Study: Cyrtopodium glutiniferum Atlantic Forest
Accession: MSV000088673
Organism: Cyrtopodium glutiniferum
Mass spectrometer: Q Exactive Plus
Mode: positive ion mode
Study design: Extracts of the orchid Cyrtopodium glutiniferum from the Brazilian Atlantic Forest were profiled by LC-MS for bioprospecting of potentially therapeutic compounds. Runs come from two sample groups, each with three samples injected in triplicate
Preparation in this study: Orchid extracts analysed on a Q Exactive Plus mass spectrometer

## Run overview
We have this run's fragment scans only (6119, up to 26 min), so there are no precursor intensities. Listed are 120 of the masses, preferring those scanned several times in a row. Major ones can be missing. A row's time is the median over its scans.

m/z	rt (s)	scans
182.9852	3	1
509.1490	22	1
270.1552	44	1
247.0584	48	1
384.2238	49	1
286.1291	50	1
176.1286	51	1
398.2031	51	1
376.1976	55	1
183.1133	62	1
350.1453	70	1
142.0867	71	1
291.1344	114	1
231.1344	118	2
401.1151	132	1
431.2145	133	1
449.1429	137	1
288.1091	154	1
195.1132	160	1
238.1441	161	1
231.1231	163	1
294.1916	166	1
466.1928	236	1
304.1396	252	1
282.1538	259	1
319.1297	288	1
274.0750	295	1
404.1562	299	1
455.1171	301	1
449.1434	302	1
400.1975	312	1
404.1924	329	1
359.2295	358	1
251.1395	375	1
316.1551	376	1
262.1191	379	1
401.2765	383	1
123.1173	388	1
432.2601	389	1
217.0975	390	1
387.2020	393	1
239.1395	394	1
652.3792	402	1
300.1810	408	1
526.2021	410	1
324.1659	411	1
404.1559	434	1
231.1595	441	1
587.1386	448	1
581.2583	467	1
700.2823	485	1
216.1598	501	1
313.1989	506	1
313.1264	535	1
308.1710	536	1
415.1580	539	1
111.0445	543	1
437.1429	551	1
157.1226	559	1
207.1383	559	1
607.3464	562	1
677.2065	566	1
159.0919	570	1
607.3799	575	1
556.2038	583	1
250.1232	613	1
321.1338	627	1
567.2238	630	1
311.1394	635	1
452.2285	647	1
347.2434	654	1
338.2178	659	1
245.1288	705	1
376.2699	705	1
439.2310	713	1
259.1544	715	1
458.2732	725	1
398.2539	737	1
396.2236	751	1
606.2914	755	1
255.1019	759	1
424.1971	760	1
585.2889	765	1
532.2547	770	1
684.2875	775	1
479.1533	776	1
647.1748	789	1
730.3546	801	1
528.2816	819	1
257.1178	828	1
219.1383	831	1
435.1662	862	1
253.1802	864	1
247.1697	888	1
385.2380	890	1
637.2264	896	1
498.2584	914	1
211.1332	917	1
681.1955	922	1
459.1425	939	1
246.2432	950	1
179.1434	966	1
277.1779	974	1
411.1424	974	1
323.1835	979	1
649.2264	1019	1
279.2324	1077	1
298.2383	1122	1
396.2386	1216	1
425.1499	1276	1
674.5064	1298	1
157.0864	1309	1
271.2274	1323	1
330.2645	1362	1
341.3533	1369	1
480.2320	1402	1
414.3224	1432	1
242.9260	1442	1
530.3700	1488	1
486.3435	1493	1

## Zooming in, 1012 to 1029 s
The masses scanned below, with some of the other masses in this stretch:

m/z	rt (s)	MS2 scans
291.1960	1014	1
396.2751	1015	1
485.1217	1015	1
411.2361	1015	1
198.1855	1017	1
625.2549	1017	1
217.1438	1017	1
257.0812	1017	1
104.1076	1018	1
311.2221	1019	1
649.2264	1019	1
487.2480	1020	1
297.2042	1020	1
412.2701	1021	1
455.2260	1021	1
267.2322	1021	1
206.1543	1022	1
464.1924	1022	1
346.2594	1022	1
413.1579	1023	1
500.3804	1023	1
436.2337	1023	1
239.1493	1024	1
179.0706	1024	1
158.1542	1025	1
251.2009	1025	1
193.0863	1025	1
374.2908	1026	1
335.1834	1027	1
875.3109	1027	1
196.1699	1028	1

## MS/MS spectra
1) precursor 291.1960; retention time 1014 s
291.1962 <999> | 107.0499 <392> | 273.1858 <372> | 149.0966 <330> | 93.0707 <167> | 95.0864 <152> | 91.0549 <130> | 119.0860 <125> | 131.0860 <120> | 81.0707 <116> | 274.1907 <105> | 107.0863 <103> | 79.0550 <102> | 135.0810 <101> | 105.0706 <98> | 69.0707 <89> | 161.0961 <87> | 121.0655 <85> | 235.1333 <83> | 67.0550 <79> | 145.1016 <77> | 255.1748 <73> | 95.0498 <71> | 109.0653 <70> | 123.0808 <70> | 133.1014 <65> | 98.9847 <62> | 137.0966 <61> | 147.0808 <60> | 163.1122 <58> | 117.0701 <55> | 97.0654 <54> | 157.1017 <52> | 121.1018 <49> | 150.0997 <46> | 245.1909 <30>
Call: Level 3: related to FA 18:4;O, with -H2 (-2.0157 Da). Formula C18H26O3, [M+H]+. Probably two fewer hydrogens (one more ring or double bond); the site is not known. The formula is firmer than the structure.
Peak formulas, by exact mass: 67.0550 C5H7+; 69.0707 C5H9+; 79.0550 C6H7+; 81.0707 C6H9+; 91.0549 C7H7+; 93.0707 C7H9+; 95.0498 C6H7O+; 95.0864 C7H11+; 97.0654 C6H9O+; 105.0706 C8H9+; 107.0499 C7H7O+; 107.0863 C8H11+; 109.0653 C7H9O+; 117.0701 C9H9+; 119.0860 C9H11+; 121.0655 C8H9O+; 121.1018 C9H13+; 123.0808 C8H11O+; 131.0860 C10H11+; 133.1014 C10H13+; 135.0810 C9H11O+; 137.0966 C9H13O+; 145.1016 C11H13+; 147.0808 C10H11O+; 149.0966 C10H13O+; 157.1017 C12H13+; 161.0961 C11H13O+; 163.1122 C11H15O+; 255.1748 C18H23O+ (2 H2O lost); 273.1858 C18H25O2+ (H2O lost); 291.1962 precursor

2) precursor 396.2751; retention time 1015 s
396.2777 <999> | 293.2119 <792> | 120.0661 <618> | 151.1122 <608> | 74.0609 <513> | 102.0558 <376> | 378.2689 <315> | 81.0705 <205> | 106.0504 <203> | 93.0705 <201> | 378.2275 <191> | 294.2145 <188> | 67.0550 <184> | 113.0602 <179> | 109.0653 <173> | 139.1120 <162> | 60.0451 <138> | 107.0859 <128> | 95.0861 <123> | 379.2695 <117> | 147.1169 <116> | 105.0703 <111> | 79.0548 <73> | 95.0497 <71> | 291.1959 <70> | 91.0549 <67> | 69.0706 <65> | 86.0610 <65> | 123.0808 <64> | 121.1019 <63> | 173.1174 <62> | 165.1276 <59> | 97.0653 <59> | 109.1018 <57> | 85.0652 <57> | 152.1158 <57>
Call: C22H38NO5+; most likely C22H37NO5 as [M+H]+. No structure assigned. Estimated probability 0.89.
Peak formulas, by exact mass: 60.0451 C2H6NO+; 67.0550 C5H7+; 69.0706 C5H9+; 74.0609 C3H8NO+; 79.0548 C6H7+; 81.0705 C6H9+; 85.0652 C5H9O+; 86.0610 C4H8NO+; 91.0549 C7H7+; 93.0705 C7H9+; 95.0497 C6H7O+; 95.0861 C7H11+; 97.0653 C6H9O+; 102.0558 C4H8NO2+; 105.0703 C8H9+; 106.0504 C3H8NO3+; 107.0859 C8H11+; 109.0653 C7H9O+; 109.1018 C8H13+; 113.0602 C6H9O2+; 120.0661 C4H10NO3+; 121.1019 C9H13+; 123.0808 C8H11O+; 139.1120 C9H15O+; 147.1169 C11H15+; 151.1122 C10H15O+; 165.1276 C11H17O+; 173.1174 C9H17O3+; 293.2119 C18H29O3+; 396.2777 precursor

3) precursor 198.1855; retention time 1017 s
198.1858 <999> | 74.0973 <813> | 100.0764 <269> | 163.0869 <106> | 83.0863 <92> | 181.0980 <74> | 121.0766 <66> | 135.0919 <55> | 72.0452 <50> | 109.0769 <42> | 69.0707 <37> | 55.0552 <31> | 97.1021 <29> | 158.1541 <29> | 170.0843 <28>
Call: Ion formula C12H24NO+; adduct and structure open. Estimated probability 0.94.
Peak formulas, by exact mass: 69.0707 C5H9+; 72.0452 C3H6NO+; 74.0973 C4H12N+; 83.0863 C6H11+; 100.0764 C5H10NO+ (C7H14 lost); 198.1858 precursor

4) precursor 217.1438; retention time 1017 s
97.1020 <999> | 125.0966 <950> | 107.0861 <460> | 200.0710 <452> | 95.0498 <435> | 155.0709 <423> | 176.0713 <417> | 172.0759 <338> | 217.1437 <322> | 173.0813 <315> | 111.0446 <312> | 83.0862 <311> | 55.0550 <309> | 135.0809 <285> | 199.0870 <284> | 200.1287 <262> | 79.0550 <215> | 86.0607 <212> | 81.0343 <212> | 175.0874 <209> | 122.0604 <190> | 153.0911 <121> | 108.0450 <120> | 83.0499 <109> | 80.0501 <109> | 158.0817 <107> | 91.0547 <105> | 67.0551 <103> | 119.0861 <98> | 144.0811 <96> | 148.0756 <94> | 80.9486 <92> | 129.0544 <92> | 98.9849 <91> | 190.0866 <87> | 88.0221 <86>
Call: C11H21O4+; most likely C11H20O4 as [M+H]+. No structure assigned. Estimated probability 0.95.
Candidates for C11H20O4 [M+H]+, with the chance of each: Dimethyl azelate, COC(=O)CCCCCCCC(=O)OC, p=0.10; azelaic acid monoethyl ester, CCOC(=O)CCCCCCCC(=O)O, p=0.08; not listed, p=0.82
Peak formulas, by exact mass: 55.0550 C4H7+; 67.0551 C5H7+; 79.0550 C6H7+; 81.0343 C5H5O+; 83.0499 C5H7O+; 83.0862 C6H11+; 91.0547 C7H7+; 95.0498 C6H7O+; 97.1020 C7H13+; 107.0861 C8H11+; 111.0446 C6H7O2+; 119.0861 C9H11+; 125.0966 C8H13O+ (C3H8O3 lost); 129.0544 C6H9O3+ (C5H12O lost); 135.0809 C9H11O+; 153.0911 C9H13O2+; 155.0709 C8H11O3+; 173.0813 C8H13O4+ (C3H8 lost); 217.1437 precursor

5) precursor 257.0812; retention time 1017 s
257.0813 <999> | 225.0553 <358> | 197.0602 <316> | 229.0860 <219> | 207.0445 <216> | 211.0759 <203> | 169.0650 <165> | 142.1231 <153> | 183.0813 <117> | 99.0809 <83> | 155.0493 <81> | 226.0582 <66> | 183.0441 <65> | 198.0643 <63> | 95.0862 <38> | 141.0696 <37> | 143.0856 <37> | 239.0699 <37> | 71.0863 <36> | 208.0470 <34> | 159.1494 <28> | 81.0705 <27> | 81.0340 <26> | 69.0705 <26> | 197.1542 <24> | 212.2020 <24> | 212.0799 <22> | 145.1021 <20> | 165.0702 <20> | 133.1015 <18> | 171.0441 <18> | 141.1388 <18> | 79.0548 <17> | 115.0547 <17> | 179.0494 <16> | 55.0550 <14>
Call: C15H13O4+; most likely C15H12O4 as [M+H]+. No structure assigned. Estimated probability 0.77.
Peak formulas, by exact mass: 55.0550 C4H7+; 79.0548 C6H7+; 81.0340 C5H5O+; 115.0547 C9H7+; 143.0856 C11H11+; 155.0493 C11H7O+; 165.0702 C13H9+ (C2H4O4 lost); 169.0650 C12H9O+ (C3H4O3 lost); 171.0441 C11H7O2+ (C4H6O2 lost); 179.0494 C13H7O+ (C2H6O3 lost); 183.0813 C13H11O+ (C2H2O3 lost); 197.0602 C13H9O2+ (C2H4O2 lost); 211.0759 C14H11O2+ (CH2O2 lost); 225.0553 C14H9O3+ (CH4O lost); 257.0813 precursor

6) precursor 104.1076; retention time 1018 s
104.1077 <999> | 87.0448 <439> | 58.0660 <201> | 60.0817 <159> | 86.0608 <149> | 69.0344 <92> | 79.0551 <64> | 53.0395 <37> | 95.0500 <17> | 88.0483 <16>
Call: Ion formula C5H14NO+; adduct and structure open.

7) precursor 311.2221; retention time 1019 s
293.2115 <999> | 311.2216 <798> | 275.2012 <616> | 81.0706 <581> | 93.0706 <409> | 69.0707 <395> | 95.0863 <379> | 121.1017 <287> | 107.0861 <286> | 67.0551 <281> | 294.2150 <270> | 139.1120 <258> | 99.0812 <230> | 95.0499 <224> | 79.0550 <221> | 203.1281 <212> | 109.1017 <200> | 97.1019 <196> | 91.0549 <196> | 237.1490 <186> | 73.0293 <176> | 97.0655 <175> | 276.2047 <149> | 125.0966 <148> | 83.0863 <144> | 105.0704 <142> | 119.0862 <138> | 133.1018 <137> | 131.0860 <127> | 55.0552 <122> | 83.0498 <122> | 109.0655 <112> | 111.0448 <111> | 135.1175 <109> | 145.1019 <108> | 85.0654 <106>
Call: Ion formula C18H31O4+; adduct and structure open. Estimated probability 1.00.
Peak formulas, by exact mass: 55.0552 C4H7+; 67.0551 C5H7+; 69.0707 C5H9+; 73.0293 C3H5O2+; 79.0550 C6H7+; 81.0706 C6H9+; 83.0498 C5H7O+; 83.0863 C6H11+; 85.0654 C5H9O+; 91.0549 C7H7+; 93.0706 C7H9+; 95.0499 C6H7O+; 95.0863 C7H11+; 97.0655 C6H9O+; 97.1019 C7H13+; 99.0812 C6H11O+; 105.0704 C8H9+; 107.0861 C8H11+; 109.0655 C7H9O+; 109.1017 C8H13+; 111.0448 C6H7O2+; 119.0862 C9H11+; 121.1017 C9H13+; 125.0966 C8H13O+; 131.0860 C10H11+; 133.1018 C10H13+; 135.1175 C10H15+; 139.1120 C9H15O+; 145.1019 C11H13+; 203.1281 C10H19O4+; 237.1490 C14H21O3+ (C4H10O lost); 275.2012 C18H27O2+ (2 H2O lost); 311.2216 precursor

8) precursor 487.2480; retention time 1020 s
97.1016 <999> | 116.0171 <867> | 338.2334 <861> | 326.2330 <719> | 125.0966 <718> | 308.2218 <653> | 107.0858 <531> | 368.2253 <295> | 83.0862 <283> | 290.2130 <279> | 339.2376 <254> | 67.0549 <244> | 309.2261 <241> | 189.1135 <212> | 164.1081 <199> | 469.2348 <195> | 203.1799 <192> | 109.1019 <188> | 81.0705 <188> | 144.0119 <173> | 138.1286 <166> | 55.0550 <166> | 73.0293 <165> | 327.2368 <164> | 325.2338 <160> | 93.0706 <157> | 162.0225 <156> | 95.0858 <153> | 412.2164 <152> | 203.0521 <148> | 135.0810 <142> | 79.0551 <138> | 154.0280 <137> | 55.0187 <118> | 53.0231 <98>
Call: Precursor loses C2H5NO2 to 412.2164. Fragments with one fitting formula: 164.1081 C10H14NO+, 138.1286 C9H16N+, 135.0810 C9H11O+, 125.0966 C8H13O+, 109.1019 C8H13+, 107.0858 C8H11+, 97.1016 C7H13+, 95.0858 C7H11+, 93.0706 C7H9+, 83.0862 C6H11+, 81.0705 C6H9+, 79.0551 C6H7+, 73.0293 C3H5O2+, 67.0549 C5H7+, 55.0550 C4H7+.

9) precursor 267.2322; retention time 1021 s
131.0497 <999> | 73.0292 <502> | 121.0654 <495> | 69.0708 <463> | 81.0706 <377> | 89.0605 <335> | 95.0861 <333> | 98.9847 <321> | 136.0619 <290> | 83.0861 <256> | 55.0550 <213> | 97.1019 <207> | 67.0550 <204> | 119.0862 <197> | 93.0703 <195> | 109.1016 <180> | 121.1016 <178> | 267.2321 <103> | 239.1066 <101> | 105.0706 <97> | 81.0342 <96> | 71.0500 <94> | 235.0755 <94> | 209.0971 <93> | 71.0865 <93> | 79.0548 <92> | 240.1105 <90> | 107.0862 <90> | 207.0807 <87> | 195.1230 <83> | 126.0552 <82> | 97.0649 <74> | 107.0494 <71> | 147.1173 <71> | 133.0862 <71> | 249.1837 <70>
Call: C17H31O2+; most likely C17H30O2 as [M+H]+. No structure assigned. Estimated probability 0.91.
Peak formulas, by exact mass: 55.0550 C4H7+; 67.0550 C5H7+; 69.0708 C5H9+; 71.0500 C4H7O+; 71.0865 C5H11+; 73.0292 C3H5O2+; 79.0548 C6H7+; 81.0342 C5H5O+; 81.0706 C6H9+; 83.0861 C6H11+; 93.0703 C7H9+; 95.0861 C7H11+; 97.0649 C6H9O+; 97.1019 C7H13+; 105.0706 C8H9+; 107.0494 C7H7O+; 107.0862 C8H11+; 109.1016 C8H13+; 119.0862 C9H11+; 121.0654 C8H9O+; 121.1016 C9H13+; 267.2321 precursor

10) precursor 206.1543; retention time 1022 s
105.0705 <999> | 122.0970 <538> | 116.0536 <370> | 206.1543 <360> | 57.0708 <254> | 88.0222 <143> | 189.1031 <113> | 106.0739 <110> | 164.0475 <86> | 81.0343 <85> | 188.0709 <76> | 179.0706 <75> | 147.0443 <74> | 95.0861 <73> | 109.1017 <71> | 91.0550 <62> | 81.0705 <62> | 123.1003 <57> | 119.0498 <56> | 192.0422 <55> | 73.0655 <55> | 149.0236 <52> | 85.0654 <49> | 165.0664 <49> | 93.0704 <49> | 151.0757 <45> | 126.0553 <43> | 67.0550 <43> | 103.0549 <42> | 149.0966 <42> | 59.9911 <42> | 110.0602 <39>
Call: C13H20NO+; most likely C13H19NO as [M+H]+. No structure assigned. Estimated probability 0.99.
Peak formulas, by exact mass: 57.0708 C4H9+; 67.0550 C5H7+; 73.0655 C4H9O+; 81.0343 C5H5O+; 81.0705 C6H9+; 85.0654 C5H9O+; 91.0550 C7H7+; 93.0704 C7H9+; 95.0861 C7H11+; 103.0549 C8H7+; 105.0705 C8H9+; 109.1017 C8H13+ (C5H7NO lost); 119.0498 C8H7O+ (C5H13N lost); 122.0970 C8H12N+ (C5H8O lost); 149.0966 C10H13O+ (C3H7N lost); 206.1543 precursor

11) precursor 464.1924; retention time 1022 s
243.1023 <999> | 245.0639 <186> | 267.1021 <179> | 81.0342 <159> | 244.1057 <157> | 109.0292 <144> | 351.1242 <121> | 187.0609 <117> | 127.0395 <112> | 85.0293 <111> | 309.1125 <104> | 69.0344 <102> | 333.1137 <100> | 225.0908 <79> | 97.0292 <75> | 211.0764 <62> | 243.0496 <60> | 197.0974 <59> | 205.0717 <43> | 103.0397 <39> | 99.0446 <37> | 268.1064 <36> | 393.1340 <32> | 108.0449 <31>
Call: C23H30NO9+; most likely C23H26O9 as [M+NH4]+. No structure assigned. Estimated probability 1.00.
Peak formulas, by exact mass: 69.0344 C4H5O+; 81.0342 C5H5O+; 85.0293 C4H5O2+; 97.0292 C5H5O2+; 109.0292 C6H5O2+; 127.0395 C6H7O3+; 187.0609 C8H11O5+; 197.0974 C14H13O+; 205.0717 C8H13O6+; 211.0764 C14H11O2+; 243.1023 C15H15O3+; 267.1021 C17H15O3+; 333.1137 C21H17O4+; 351.1242 C21H19O5+

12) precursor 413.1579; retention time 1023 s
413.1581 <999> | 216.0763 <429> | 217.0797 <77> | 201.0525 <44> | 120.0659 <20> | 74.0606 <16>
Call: C21H26NaO7+; most likely C21H26O7 as [M+Na]+. No structure assigned. Estimated probability 0.97.
Candidates for C21H26O7 [M+Na]+, with the chance of each: C=CCc1cc(OC)c(OC(CO)C(O)c2ccc(O)c(OC)c2)c(OC)c1 (in silico), p=0.07; C=CCc1cc(OC)c(OC(C)C(O)c2cc(O)c(O)c(OC)c2)c(OC)c1 (in silico), p=0.06; not listed, p=0.87
Peak formulas, by exact mass: 201.0525 C10H10NaO3+; 216.0763 C11H13NaO3+•; 413.1581 precursor

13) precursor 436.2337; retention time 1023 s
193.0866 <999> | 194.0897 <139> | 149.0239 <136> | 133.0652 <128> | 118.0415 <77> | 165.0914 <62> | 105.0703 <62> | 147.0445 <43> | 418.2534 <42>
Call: C23H34NO7+; most likely C23H30O7 as [M+NH4]+. No structure assigned. Estimated probability 1.00.
Candidates for C23H30O7 [M+NH4]+, with the chance of each: C=CCc1cc(OC)c(OC(C)C(O)c2cc(OC)c(OC)c(OC)c2)c(OC)c1, p=0.25; C=CCc1cc(OC)c(OC(C)C(OC)c2cc(OC)c(O)c(OC)c2)c(OC)c1 (in silico), p=0.09; not listed, p=0.66
Peak formulas, by exact mass: 105.0703 C8H9+; 133.0652 C9H9O+; 147.0445 C9H7O2+; 149.0239 C8H5O3+; 165.0914 C10H13O2+; 193.0866 C11H13O3+

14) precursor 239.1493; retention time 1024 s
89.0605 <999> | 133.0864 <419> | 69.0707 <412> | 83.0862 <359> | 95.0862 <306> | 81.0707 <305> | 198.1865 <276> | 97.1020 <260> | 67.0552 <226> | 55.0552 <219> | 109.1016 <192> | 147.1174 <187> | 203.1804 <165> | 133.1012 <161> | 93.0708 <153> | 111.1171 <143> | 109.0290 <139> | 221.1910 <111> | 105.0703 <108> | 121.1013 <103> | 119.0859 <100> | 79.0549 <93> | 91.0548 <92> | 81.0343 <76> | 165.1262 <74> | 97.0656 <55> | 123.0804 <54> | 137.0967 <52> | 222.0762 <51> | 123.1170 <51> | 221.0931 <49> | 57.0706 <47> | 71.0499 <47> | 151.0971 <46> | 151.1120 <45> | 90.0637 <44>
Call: C10H23O6+; most likely C10H22O6 as [M+H]+. No structure assigned. Estimated probability 0.99.
Candidates for C10H22O6 [M+H]+, with the chance of each: pentaethylene glycol, OCCOCCOCCOCCOCCO, p=0.27; not listed, p=0.73
Peak formulas, by exact mass: 55.0552 C4H7+; 57.0706 C4H9+; 67.0552 C5H7+; 69.0707 C5H9+; 71.0499 C4H7O+; 79.0549 C6H7+; 81.0343 C5H5O+; 81.0707 C6H9+; 83.0862 C6H11+; 89.0605 C4H9O2+; 91.0548 C7H7+; 93.0708 C7H9+; 95.0862 C7H11+; 97.0656 C6H9O+; 97.1020 C7H13+; 105.0703 C8H9+; 109.0290 C6H5O2+; 109.1016 C8H13+; 111.1171 C8H15+; 119.0859 C9H11+; 121.1013 C9H13+; 123.0804 C8H11O+; 123.1170 C9H15+; 133.0864 C6H13O3+; 137.0967 C9H13O+; 151.0971 C6H15O4+ (C4H8O2 lost)

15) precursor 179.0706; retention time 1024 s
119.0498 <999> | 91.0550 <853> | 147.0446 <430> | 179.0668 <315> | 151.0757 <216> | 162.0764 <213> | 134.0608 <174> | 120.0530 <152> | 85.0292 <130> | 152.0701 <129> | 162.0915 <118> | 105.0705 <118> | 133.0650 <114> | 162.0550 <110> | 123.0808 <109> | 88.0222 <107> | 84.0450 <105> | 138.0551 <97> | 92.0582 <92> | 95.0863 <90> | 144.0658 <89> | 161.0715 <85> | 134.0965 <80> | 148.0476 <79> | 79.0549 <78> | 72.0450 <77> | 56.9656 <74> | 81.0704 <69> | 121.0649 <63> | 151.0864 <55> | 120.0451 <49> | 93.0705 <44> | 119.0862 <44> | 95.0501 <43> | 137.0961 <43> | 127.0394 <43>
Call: Ion formula C10H11O3+; adduct and structure open. Estimated probability 1.00.
Peak formulas, by exact mass: 79.0549 C6H7+; 81.0704 C6H9+ (C4H2O3 lost); 85.0292 C4H5O2+ (C6H6O lost); 91.0550 C7H7+ (C3H4O3 lost); 93.0705 C7H9+ (C3H2O3 lost); 95.0501 C6H7O+ (C4H4O2 lost); 95.0863 C7H11+ (C3O3 lost); 105.0705 C8H9+ (C2H2O3 lost); 119.0498 C8H7O+ (C2H4O2 lost); 121.0649 C8H9O+ (C2H2O2 lost); 123.0808 C8H11O+ (C2O2 lost); 127.0394 C6H7O3+ (C4H4 lost); 133.0650 C9H9O+ (CH2O2 lost); 147.0446 C9H7O2+ (CH4O lost); 151.0757 C9H11O2+ (CO lost)

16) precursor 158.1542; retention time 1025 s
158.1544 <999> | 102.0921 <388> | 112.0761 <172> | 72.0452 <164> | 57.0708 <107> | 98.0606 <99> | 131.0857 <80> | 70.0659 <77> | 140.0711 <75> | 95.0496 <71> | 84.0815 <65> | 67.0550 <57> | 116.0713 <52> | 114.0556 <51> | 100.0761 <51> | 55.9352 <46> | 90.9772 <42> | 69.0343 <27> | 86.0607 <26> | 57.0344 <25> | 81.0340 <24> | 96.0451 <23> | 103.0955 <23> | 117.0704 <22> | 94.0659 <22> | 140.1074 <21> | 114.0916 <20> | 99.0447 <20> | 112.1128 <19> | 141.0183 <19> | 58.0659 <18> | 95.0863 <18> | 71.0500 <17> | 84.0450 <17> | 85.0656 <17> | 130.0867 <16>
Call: C9H20NO+; most likely C9H19NO as [M+H]+. No structure assigned. Estimated probability 0.95.
Peak formulas, by exact mass: 57.0344 C3H5O+; 57.0708 C4H9+; 58.0659 C3H8N+; 67.0550 C5H7+; 69.0343 C4H5O+; 70.0659 C4H8N+ (C5H12O lost); 71.0500 C4H7O+ (C5H13N lost); 72.0452 C3H6NO+ (C6H14 lost); 84.0815 C5H10N+ (C4H10O lost); 85.0656 C5H9O+ (C4H11N lost); 86.0607 C4H8NO+ (C5H12 lost); 95.0863 C7H11+; 100.0761 C5H10NO+ (C4H10 lost); 102.0921 C5H12NO+ (C4H8 lost); 112.1128 C7H14N+ (C2H6O lost); 114.0916 C6H12NO+ (C3H8 lost); 158.1544 precursor

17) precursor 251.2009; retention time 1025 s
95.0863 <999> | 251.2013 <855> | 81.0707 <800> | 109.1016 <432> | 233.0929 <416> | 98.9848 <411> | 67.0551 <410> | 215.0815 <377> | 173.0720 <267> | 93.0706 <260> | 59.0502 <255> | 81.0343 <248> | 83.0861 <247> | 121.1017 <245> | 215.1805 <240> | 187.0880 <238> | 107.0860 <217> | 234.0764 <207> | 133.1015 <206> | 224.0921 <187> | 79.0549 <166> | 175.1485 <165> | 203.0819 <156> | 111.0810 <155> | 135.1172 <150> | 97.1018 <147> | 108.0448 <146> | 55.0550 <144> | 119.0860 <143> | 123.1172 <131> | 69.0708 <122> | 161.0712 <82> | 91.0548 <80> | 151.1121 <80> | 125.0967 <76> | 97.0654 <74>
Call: Ion formula C16H27O2+; adduct and structure open. Estimated probability 1.00.
Peak formulas, by exact mass: 55.0550 C4H7+; 59.0502 C3H7O+; 67.0551 C5H7+; 69.0708 C5H9+; 79.0549 C6H7+; 81.0343 C5H5O+; 81.0707 C6H9+; 83.0861 C6H11+; 91.0548 C7H7+; 93.0706 C7H9+; 95.0863 C7H11+; 97.0654 C6H9O+; 97.1018 C7H13+; 107.0860 C8H11+; 109.1016 C8H13+; 111.0810 C7H11O+; 119.0860 C9H11+; 121.1017 C9H13+; 123.1172 C9H15+; 125.0967 C8H13O+; 133.1015 C10H13+; 135.1172 C10H15+; 151.1121 C10H15O+; 175.1485 C13H19+ (C3H8O2 lost); 215.1805 C16H23+ (2 H2O lost); 251.2013 precursor

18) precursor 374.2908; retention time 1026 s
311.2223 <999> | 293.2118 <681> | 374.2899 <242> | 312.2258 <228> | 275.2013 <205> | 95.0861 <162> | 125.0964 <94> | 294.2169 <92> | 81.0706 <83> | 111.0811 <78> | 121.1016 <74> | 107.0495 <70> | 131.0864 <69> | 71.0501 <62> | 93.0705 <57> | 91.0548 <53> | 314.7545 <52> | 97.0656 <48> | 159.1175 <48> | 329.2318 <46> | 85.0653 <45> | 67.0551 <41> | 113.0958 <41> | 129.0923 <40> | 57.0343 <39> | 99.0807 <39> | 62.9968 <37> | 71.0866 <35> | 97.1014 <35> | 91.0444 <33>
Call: Ion formula C20H40NO5+; adduct and structure open.

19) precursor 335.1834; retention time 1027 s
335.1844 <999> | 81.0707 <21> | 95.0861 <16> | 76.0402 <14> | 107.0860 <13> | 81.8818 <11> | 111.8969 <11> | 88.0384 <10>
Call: Ion formula C17H28NaO5+; adduct and structure open. Another ion of the same compound would help confirm this. Estimated probability 0.97.
Peak formulas, by exact mass: 81.0707 C6H9+; 95.0861 C7H11+; 107.0860 C8H11+; 335.1844 precursor

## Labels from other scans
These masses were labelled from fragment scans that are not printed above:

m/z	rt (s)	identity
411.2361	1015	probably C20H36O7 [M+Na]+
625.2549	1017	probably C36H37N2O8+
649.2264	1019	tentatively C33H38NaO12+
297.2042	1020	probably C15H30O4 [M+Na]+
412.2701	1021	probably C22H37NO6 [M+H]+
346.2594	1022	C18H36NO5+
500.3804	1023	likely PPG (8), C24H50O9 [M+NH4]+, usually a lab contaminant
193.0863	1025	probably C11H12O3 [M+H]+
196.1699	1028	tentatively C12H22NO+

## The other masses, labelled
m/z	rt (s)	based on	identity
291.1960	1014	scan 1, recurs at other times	probably C18H26O3 [M+H]+ (perhaps background, or a peak's tail)
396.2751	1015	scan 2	probably C22H37NO5 [M+H]+
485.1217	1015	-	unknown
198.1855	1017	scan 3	C12H24NO+
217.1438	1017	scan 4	probably C11H20O4 [M+H]+
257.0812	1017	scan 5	probably C15H12O4 [M+H]+
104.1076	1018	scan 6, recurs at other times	probably C5H14NO+ (perhaps background, or a peak's tail)
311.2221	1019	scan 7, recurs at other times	C18H31O4+ (perhaps background, or a peak's tail)
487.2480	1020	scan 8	unknown
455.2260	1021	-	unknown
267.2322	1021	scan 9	probably C17H30O2 [M+H]+
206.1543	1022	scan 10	probably C13H19NO [M+H]+
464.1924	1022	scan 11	probably C23H26O9 [M+NH4]+
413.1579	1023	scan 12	probably C21H26O7 [M+Na]+
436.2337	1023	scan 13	probably C23H30O7 [M+NH4]+
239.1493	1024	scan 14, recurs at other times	probably C10H22O6 [M+H]+ (perhaps background, or a peak's tail)
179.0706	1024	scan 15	C10H11O3+
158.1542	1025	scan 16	probably C9H19NO [M+H]+
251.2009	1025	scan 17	C16H27O2+
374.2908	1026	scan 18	probably C20H40NO5+
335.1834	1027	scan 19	probably C17H28NaO5+
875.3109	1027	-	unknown